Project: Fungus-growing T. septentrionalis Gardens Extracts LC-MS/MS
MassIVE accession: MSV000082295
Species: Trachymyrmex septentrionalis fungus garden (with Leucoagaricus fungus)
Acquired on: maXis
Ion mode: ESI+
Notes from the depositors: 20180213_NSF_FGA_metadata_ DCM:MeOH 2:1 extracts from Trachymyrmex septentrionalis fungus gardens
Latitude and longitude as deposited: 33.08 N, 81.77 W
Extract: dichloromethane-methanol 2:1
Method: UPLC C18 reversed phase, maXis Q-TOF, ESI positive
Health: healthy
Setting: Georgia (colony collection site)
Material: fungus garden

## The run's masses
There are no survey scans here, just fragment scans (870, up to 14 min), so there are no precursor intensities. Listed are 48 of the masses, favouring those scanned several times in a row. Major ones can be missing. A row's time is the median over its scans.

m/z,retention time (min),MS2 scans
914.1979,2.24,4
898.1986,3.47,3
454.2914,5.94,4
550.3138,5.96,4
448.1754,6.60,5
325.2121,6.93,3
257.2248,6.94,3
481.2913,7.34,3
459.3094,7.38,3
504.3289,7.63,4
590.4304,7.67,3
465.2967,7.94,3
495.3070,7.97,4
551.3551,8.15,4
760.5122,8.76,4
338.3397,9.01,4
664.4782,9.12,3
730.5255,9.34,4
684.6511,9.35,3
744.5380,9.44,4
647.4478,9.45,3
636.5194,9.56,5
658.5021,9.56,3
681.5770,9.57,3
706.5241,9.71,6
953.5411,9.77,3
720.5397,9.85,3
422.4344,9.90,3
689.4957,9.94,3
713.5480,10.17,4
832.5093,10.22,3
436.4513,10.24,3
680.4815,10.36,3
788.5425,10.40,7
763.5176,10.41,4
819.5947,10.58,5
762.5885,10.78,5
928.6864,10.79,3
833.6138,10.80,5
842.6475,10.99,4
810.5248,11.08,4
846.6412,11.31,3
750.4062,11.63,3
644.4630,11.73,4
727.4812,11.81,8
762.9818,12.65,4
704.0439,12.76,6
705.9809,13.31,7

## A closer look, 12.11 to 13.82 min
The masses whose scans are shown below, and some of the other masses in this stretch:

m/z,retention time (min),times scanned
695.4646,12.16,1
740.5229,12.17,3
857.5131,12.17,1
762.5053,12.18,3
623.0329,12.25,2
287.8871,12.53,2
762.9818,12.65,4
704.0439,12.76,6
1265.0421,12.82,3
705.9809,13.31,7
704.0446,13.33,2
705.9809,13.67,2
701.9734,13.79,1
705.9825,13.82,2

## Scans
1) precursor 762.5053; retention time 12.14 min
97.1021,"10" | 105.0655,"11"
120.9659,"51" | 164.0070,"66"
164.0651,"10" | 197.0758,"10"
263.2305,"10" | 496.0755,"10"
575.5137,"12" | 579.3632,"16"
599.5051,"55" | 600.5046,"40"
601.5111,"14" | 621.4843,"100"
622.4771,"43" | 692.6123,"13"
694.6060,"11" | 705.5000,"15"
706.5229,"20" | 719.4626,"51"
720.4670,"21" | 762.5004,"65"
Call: [M+Na]+ of PE 36:4, C41H74NO8P. This ion alone may not settle the call.
Peak assignments:
- 97.1021 C7H13+
- 164.0070 C6H5NaO4+•
- 579.3632 C30H55NNaO6P+•
- 621.4843 C39H66NaO4+ (loss of C2H8NO4P)
- 719.4626 C39H69NaO8P+ (loss of C2H5N)

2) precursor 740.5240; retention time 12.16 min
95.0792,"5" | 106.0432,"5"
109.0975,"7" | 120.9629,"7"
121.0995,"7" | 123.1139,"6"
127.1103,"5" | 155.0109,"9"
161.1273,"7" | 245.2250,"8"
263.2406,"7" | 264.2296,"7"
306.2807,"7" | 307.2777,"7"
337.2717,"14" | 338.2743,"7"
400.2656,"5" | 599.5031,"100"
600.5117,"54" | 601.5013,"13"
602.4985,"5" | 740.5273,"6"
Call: Elutes with scan 1, and the two masses fit one molecule, C41H74NO8P, as [M+Na]+ there and [M+H]+ here. phosphatidylethanolamine; PE 36:4; C41H74NO8P; [M+H]+.
Peak assignments:
- 155.0109 C3H8O5P+
- 245.2250 C18H29+
- 306.2807 C20H36NO+
- 337.2717 C21H37O3+
- 400.2656 C28H34NO+
- 599.5031 C39H67O4+ (loss of C2H8NO4P)
- 600.5117 C35H71NO4P+ (loss of C6H4O4)
- 740.5273 C41H75NO8P+ (precursor)

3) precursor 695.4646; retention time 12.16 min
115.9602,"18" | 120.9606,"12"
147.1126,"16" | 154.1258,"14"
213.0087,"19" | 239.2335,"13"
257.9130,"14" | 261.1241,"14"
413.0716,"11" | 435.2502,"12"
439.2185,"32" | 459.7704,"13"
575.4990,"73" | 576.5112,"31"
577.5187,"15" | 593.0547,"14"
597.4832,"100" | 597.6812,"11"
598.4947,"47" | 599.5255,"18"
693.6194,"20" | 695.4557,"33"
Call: Ion formula probably C37H69NaO8P+.
Peak assignments:
- 575.4990 C35H68NaO4+ (loss of C2HO4P)
- 597.4832 C37H66NaO4+ (loss of H3PO4)
- 598.4947 C37H67NaO4+•
- 695.4557 C37H69NaO8P+ (precursor)

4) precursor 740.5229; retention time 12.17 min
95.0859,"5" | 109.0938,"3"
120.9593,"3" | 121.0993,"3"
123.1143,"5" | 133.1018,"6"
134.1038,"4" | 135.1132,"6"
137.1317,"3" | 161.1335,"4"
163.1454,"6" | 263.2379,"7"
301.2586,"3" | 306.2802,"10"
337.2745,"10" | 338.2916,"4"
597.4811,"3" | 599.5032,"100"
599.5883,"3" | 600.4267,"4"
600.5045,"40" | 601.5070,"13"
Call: Elutes with scan 1, and together they fit one molecule, C41H74NO8P, as [M+Na]+ there and [M+H]+ here. Level 3: PE 36:4 | C41H74NO8P | [M+H]+. Sum composition; the individual chains are not resolved.
Peak assignments:
- 95.0859 C7H11+
- 133.1018 C10H13+
- 263.2379 C18H31O+
- 306.2802 C20H36NO+
- 337.2745 C21H37O3+
- 599.5032 C39H67O4+ (loss of C2H8NO4P)

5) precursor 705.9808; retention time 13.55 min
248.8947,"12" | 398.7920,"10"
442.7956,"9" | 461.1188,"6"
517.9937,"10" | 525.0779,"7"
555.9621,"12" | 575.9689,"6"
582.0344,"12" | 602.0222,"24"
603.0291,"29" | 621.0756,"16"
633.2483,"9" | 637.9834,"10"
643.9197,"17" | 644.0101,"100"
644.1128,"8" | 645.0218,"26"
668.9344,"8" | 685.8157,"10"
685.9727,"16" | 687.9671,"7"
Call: Formula only (level 4): C19H22FNO20S2, [M+K]+.
Peak assignments:
- 248.8947 CH3FKO7S2+
- 602.0222 C17H22FKNO17S+ (loss of C2O3S)
- 637.9834 C19H18FKNO18S+
- 643.9197 C17H14FKO19S2+•
- 644.0101 C19H22FKO19S+•
- 685.9727 C19H21KNO20S2+ (loss of HF)
- 687.9671 C19H20FKNO19S2+ (loss of H2O)

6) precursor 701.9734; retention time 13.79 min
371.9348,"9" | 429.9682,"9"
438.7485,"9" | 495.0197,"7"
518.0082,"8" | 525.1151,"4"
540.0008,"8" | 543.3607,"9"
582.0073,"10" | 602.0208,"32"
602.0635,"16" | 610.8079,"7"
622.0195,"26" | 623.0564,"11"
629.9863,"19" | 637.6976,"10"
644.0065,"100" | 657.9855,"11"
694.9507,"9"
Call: Neutral losses: CO2 to 657.9855, SO3 to 622.0195. No confident formula. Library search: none.

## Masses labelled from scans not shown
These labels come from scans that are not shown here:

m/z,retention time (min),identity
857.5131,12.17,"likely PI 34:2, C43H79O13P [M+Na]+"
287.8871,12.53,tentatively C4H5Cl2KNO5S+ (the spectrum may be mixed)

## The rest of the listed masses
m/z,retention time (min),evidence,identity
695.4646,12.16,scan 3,tentatively C37H69NaO8P+
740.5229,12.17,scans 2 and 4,"PE 36:4, C41H74NO8P [M+H]+"
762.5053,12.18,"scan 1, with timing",probably [M+Na]+ of the molecule that gives 740.5229 (PE 36:4)
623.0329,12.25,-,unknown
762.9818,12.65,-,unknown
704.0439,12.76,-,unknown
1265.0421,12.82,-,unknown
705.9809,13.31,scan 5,probably C19H22FNO20S2 [M+K]+
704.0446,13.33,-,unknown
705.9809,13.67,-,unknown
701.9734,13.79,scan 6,unknown
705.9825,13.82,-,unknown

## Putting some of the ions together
- At 12.17 min, 2 masses probably come from one molecule, PE 36:4 (C41H74NO8P): 740.5229 [M+H]+ and 762.5053 [M+Na]+.